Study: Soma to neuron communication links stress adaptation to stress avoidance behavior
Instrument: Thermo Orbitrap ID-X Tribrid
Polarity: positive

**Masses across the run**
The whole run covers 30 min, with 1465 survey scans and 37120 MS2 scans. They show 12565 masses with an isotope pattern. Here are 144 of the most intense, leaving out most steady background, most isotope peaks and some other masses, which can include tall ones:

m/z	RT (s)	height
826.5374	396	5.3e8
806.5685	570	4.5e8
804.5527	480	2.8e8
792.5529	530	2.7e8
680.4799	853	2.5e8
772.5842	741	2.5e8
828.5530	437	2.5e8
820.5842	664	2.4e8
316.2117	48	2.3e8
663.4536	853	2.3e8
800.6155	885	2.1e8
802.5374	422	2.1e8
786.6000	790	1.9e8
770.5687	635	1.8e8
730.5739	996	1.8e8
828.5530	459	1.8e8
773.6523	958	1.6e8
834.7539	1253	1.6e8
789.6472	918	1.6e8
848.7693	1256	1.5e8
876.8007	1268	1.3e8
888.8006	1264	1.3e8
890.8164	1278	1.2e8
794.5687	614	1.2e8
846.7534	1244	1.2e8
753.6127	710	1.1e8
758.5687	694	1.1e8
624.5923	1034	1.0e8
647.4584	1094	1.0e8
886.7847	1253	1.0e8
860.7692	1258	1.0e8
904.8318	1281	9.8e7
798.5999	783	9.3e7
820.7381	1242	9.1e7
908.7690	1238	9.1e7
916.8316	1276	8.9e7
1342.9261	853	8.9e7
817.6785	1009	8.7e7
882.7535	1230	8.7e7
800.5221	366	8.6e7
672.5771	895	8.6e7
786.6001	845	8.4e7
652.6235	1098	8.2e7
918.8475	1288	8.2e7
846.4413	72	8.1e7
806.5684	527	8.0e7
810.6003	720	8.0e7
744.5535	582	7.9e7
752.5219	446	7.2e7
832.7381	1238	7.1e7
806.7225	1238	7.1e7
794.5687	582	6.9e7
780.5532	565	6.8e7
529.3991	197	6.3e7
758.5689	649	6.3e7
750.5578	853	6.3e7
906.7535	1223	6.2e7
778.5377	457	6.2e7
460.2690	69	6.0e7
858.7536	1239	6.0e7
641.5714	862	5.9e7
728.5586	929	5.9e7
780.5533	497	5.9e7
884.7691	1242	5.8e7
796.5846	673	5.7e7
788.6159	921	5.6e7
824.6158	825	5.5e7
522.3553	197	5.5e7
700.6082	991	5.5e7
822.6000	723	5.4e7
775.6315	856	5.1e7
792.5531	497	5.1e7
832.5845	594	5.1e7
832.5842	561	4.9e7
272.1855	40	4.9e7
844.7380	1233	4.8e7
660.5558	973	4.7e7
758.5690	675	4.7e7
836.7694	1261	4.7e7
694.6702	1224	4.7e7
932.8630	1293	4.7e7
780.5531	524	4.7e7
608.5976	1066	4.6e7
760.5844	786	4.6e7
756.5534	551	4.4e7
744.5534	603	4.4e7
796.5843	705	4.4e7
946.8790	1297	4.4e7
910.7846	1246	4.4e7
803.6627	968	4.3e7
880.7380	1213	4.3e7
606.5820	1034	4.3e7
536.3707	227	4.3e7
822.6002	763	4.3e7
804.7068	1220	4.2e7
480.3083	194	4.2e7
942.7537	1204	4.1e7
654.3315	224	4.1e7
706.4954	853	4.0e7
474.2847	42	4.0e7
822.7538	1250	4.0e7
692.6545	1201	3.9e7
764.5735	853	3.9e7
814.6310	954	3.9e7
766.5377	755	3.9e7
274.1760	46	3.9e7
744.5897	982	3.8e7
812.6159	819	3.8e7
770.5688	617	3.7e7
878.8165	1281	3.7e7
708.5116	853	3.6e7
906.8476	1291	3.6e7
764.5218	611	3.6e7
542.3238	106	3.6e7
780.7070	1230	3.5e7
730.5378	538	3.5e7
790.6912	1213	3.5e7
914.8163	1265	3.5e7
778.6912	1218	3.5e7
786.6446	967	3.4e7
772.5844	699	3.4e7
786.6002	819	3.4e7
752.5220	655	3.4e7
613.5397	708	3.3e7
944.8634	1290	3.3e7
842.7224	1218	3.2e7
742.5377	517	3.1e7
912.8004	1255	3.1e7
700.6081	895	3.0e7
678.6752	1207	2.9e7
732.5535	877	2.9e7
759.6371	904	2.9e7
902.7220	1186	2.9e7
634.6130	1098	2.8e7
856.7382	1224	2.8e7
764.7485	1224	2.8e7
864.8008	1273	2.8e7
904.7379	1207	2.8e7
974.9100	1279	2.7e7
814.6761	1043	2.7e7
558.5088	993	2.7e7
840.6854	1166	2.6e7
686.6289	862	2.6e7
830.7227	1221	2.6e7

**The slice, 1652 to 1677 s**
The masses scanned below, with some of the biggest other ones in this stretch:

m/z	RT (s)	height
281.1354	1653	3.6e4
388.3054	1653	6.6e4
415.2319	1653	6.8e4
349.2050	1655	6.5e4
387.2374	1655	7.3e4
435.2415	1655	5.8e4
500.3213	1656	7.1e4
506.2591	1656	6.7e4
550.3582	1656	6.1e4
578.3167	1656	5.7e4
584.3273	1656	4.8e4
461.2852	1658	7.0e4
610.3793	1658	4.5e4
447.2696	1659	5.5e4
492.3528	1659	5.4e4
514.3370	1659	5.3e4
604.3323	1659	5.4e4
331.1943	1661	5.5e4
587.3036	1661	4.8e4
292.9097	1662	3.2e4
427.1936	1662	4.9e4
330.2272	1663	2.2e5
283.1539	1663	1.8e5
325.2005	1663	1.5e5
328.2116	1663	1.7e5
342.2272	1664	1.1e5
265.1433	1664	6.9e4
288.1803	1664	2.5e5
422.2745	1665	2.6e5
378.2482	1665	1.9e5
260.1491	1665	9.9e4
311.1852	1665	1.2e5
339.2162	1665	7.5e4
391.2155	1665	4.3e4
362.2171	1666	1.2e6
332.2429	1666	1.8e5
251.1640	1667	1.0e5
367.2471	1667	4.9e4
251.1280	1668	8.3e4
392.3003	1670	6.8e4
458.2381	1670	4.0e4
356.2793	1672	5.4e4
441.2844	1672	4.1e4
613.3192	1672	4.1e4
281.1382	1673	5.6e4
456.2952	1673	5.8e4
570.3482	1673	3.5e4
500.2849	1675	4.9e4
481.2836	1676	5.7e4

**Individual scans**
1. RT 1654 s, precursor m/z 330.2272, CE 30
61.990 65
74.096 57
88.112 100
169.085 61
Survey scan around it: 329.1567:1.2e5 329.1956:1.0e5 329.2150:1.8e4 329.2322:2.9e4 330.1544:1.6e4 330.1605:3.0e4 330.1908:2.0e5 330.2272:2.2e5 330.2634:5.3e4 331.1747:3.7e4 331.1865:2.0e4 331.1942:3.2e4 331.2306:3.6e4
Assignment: Composition C17H32NO5+; not identified further. Confidence 0.97.
Peak formulas, by exact mass:
74.096 C4H12N+
88.112 C5H14N+
169.085 C9H13O3+

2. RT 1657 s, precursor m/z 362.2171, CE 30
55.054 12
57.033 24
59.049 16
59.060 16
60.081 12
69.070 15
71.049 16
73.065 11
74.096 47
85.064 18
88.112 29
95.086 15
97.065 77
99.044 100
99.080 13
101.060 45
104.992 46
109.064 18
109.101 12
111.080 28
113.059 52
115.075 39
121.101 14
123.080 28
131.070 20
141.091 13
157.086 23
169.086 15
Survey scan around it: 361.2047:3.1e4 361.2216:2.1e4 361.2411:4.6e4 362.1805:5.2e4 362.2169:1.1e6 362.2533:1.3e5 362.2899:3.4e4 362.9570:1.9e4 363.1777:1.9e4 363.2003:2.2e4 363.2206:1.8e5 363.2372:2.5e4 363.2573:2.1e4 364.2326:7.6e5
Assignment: Composition C17H32NO7+; not identified further. Confidence 0.98.
Peak formulas, by exact mass:
55.054 C4H7+
57.033 C3H5O+
59.049 C3H7O+
69.070 C5H9+
71.049 C4H7O+
73.065 C4H9O+
85.064 C5H9O+
95.086 C7H11+
97.065 C6H9O+
99.044 C5H7O2+
99.080 C6H11O+
101.060 C5H9O2+
109.064 C7H9O+
109.101 C8H13+
111.080 C7H11O+
113.059 C6H9O2+
115.075 C6H11O2+
121.101 C9H13+
123.080 C8H11O+
131.070 C6H11O3+
141.091 C8H13O2+
157.086 C8H13O3+
169.086 C9H13O3+

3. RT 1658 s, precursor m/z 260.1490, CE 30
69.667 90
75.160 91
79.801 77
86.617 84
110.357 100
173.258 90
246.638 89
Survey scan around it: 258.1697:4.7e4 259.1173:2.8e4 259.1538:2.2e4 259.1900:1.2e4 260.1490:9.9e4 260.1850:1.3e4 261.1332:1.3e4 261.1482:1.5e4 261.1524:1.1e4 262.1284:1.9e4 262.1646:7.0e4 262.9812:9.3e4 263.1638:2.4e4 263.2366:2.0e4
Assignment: Tentative composition C12H22NO5+. This scan alone may not settle the call. Much of the strong signal is not assigned to this ion.

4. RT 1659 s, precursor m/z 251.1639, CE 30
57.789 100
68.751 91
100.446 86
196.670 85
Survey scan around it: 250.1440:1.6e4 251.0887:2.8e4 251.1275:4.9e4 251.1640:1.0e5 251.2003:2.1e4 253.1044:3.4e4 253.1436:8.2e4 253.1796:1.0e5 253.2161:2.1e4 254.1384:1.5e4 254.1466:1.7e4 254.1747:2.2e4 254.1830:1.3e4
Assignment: Tentative composition C15H23O3+. This scan alone may not settle the call. Much of the strong signal is not assigned to this ion.

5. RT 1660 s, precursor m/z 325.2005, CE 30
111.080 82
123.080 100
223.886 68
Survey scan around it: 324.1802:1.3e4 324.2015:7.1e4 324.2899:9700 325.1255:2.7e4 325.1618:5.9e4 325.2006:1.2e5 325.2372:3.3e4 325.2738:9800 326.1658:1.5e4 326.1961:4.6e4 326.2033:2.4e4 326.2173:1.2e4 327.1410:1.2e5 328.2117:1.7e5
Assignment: Composition C18H29O5+; not identified further. This scan alone may not settle the call. Confidence 0.95. The spectrum may be mixed.
Peak formulas, by exact mass:
111.080 C7H11O+
123.080 C8H11O+

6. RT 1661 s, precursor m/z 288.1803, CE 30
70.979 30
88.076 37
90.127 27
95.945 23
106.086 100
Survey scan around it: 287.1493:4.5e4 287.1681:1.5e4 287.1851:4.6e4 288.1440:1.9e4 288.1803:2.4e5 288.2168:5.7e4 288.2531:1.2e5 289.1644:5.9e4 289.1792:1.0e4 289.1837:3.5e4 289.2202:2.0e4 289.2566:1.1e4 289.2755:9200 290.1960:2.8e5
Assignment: Composition C14H26NO5+; not identified further. Confidence 0.91.
Peak formulas, by exact mass:
88.076 C4H10NO+
106.086 C4H12NO2+

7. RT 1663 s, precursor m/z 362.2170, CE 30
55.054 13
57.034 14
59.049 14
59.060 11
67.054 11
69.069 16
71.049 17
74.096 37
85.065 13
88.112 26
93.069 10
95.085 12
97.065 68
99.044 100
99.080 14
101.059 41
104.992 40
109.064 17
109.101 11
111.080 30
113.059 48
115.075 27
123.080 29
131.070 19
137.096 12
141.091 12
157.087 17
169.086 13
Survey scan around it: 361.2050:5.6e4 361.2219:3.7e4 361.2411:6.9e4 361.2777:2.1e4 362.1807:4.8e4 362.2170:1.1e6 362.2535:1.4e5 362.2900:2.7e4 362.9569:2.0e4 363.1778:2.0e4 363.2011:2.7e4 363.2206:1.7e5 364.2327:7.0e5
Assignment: Tentative composition C17H32NO7+. Confidence 0.58.
Candidates for C17H28O7 [M+NH4]+, with the chance of each:
Monic acid A, CC(=CC(=O)O)CC1OCC(CC2OC2C(C)C(C)O)C(O)C1O, p=0.20
other, p=0.80
Peak formulas, by exact mass:
55.054 C4H7+
57.034 C3H5O+
59.049 C3H7O+
67.054 C5H7+
69.069 C5H9+
71.049 C4H7O+
74.096 C4H12N+
85.065 C5H9O+
88.112 C5H14N+
93.069 C7H9+
95.085 C7H11+
97.065 C6H9O+
99.044 C5H7O2+
99.080 C6H11O+
101.059 C5H9O2+
109.064 C7H9O+
109.101 C8H13+
111.080 C7H11O+
113.059 C6H9O2+
115.075 C6H11O2+
123.080 C8H11O+
131.070 C6H11O3+
137.096 C9H13O+
141.091 C8H13O2+
157.087 C8H13O3+
169.086 C9H13O3+

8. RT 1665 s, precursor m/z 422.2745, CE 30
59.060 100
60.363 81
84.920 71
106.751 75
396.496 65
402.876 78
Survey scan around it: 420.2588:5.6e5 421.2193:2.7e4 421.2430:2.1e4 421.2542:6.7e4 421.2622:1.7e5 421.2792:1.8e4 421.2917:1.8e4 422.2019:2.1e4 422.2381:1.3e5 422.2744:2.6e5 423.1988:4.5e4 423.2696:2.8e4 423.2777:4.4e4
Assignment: Tentative composition C20H40NO8+. Another ion of the same compound would help confirm this. Much of the strong signal is not assigned to this ion.

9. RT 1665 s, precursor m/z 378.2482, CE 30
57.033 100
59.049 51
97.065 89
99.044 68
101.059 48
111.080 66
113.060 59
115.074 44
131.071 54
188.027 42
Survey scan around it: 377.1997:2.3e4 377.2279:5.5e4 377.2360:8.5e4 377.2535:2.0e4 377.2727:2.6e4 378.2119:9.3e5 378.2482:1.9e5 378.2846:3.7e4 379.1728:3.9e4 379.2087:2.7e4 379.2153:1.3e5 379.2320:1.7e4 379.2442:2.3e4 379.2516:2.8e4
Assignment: Composition C18H36NO7+; not identified further. Confidence 0.90.
Peak formulas, by exact mass:
57.033 C3H5O+
59.049 C3H7O+
97.065 C6H9O+
99.044 C5H7O2+
101.059 C5H9O2+
111.080 C7H11O+
113.060 C6H9O2+
115.074 C6H11O2+
131.071 C6H11O3+

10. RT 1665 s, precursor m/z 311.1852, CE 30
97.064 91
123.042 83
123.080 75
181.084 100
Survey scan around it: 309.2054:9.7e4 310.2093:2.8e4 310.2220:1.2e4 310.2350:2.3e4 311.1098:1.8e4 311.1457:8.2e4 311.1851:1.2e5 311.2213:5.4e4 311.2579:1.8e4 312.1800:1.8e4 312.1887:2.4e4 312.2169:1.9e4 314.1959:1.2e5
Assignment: Tentative composition C17H27O5+. The spectrum may be mixed.

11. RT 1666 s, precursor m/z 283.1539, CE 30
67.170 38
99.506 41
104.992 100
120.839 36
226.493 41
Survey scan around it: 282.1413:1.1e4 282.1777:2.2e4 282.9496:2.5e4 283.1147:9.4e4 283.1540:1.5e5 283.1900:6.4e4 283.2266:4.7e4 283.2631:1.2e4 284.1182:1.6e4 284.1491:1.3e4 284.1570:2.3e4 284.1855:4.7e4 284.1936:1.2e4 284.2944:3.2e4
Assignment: Tentative composition C15H23O5+. Another ion of the same compound would help confirm this. Much of the strong signal is not assigned to this ion. The spectrum may be mixed.

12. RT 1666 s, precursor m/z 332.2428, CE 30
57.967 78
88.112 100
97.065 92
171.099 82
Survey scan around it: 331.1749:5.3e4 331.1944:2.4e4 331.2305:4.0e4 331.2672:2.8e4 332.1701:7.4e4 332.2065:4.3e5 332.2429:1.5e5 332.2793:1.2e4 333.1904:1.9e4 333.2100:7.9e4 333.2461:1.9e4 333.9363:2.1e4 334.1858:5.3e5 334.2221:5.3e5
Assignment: Composition C17H34NO5+; not identified further. This scan alone may not settle the call. Confidence 0.91. The spectrum may be mixed.
Peak formulas, by exact mass:
88.112 C5H14N+
97.065 C6H9O+

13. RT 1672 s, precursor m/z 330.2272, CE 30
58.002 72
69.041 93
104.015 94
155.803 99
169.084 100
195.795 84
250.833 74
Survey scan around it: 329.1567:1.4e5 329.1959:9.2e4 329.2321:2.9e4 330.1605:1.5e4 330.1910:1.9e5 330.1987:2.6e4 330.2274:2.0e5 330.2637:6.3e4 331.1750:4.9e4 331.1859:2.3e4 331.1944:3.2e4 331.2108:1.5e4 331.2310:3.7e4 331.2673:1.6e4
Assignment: Tentative composition C17H32NO5+. Much of the strong signal is not assigned to this ion. The spectrum may be mixed.

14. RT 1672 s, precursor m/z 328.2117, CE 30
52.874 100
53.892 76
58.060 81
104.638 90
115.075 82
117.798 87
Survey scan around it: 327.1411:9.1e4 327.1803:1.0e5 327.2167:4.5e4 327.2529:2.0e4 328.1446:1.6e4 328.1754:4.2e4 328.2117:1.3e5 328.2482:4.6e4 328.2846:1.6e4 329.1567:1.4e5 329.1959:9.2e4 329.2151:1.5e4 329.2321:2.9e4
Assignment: Tentative composition C17H30NO5+. Much of the strong signal is not assigned to this ion. The spectrum may be mixed.

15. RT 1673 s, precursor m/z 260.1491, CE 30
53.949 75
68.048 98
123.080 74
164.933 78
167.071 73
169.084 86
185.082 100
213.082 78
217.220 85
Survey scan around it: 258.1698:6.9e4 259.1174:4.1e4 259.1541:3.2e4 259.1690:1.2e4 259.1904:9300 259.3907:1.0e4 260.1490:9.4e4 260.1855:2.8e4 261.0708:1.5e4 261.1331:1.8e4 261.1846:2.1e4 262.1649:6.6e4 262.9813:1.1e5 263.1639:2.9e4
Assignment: Tentative composition C12H22NO5+. This scan alone may not settle the call. Much of the strong signal is not assigned to this ion.

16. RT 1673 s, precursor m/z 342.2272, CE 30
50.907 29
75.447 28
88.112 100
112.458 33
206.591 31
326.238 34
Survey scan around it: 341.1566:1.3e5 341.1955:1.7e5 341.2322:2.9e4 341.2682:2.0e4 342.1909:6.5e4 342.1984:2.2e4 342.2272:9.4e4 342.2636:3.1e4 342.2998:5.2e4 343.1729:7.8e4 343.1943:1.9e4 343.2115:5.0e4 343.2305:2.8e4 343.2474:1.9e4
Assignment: Tentative composition C18H32NO5+. Another ion of the same compound would help confirm this. Much of the strong signal is not assigned to this ion. The spectrum may be mixed.

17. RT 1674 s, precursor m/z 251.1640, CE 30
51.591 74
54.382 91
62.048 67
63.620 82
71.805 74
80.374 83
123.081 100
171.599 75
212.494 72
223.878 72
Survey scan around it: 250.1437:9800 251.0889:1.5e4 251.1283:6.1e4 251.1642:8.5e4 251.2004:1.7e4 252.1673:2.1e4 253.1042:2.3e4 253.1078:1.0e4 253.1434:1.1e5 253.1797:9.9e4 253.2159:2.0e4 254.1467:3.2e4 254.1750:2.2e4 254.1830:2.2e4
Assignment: Tentative composition C15H23O3+. Much of the strong signal is not assigned to this ion. The spectrum may be mixed.

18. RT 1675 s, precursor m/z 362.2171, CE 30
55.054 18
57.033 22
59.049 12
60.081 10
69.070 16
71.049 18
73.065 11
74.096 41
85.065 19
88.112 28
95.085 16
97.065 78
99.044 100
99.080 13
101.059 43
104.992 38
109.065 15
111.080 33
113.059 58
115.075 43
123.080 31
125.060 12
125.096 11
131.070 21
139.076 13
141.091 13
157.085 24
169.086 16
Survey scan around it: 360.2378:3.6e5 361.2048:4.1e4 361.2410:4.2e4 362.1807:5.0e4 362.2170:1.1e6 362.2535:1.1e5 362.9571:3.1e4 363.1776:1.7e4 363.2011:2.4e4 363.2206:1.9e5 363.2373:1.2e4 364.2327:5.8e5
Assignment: Composition C17H32NO7+; not identified further. Confidence 0.98.
Peak formulas, by exact mass:
55.054 C4H7+
57.033 C3H5O+
59.049 C3H7O+
69.070 C5H9+
71.049 C4H7O+
73.065 C4H9O+
85.065 C5H9O+
95.085 C7H11+
97.065 C6H9O+
99.044 C5H7O2+
99.080 C6H11O+
101.059 C5H9O2+
109.065 C7H9O+
111.080 C7H11O+
113.059 C6H9O2+
115.075 C6H11O2+
123.080 C8H11O+
125.060 C7H9O2+
125.096 C8H13O+
131.070 C6H11O3+
139.076 C8H11O2+
141.091 C8H13O2+
157.085 C8H13O3+
169.086 C9H13O3+

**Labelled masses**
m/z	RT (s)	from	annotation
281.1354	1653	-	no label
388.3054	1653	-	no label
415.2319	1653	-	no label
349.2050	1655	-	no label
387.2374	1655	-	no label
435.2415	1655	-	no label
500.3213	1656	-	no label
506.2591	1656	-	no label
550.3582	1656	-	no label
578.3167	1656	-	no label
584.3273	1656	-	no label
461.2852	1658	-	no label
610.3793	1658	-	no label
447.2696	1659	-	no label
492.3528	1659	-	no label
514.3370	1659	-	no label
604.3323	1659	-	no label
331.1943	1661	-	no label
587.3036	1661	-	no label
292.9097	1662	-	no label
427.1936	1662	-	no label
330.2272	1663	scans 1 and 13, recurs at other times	C17H32NO5+ (perhaps background, or a peak's tail)
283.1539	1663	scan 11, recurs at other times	tentatively C15H23O5+ (the spectrum may be mixed) (perhaps background, or a peak's tail)
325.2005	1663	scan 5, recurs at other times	probably C18H29O5+ (the spectrum may be mixed) (perhaps background, or a peak's tail)
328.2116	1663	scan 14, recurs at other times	tentatively C17H30NO5+ (the spectrum may be mixed) (perhaps background, or a peak's tail)
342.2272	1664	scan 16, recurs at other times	tentatively C18H32NO5+ (the spectrum may be mixed) (perhaps background, or a peak's tail)
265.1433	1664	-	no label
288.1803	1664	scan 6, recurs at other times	C14H26NO5+ (perhaps background, or a peak's tail)
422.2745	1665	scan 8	tentatively C20H40NO8+ (the spectrum may be mixed)
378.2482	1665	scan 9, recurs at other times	C18H36NO7+ (perhaps background, or a peak's tail)
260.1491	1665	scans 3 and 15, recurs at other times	tentatively C12H22NO5+ (the spectrum may be mixed) (perhaps background, or a peak's tail)
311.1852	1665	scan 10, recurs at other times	tentatively C17H27O5+ (the spectrum may be mixed) (perhaps background, or a peak's tail)
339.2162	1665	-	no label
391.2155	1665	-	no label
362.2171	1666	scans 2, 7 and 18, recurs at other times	C17H32NO7+ (perhaps background, or a peak's tail)
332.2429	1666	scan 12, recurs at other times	probably C17H34NO5+ (the spectrum may be mixed) (perhaps background, or a peak's tail)
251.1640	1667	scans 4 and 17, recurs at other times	tentatively C15H23O3+ (the spectrum may be mixed) (perhaps background, or a peak's tail)
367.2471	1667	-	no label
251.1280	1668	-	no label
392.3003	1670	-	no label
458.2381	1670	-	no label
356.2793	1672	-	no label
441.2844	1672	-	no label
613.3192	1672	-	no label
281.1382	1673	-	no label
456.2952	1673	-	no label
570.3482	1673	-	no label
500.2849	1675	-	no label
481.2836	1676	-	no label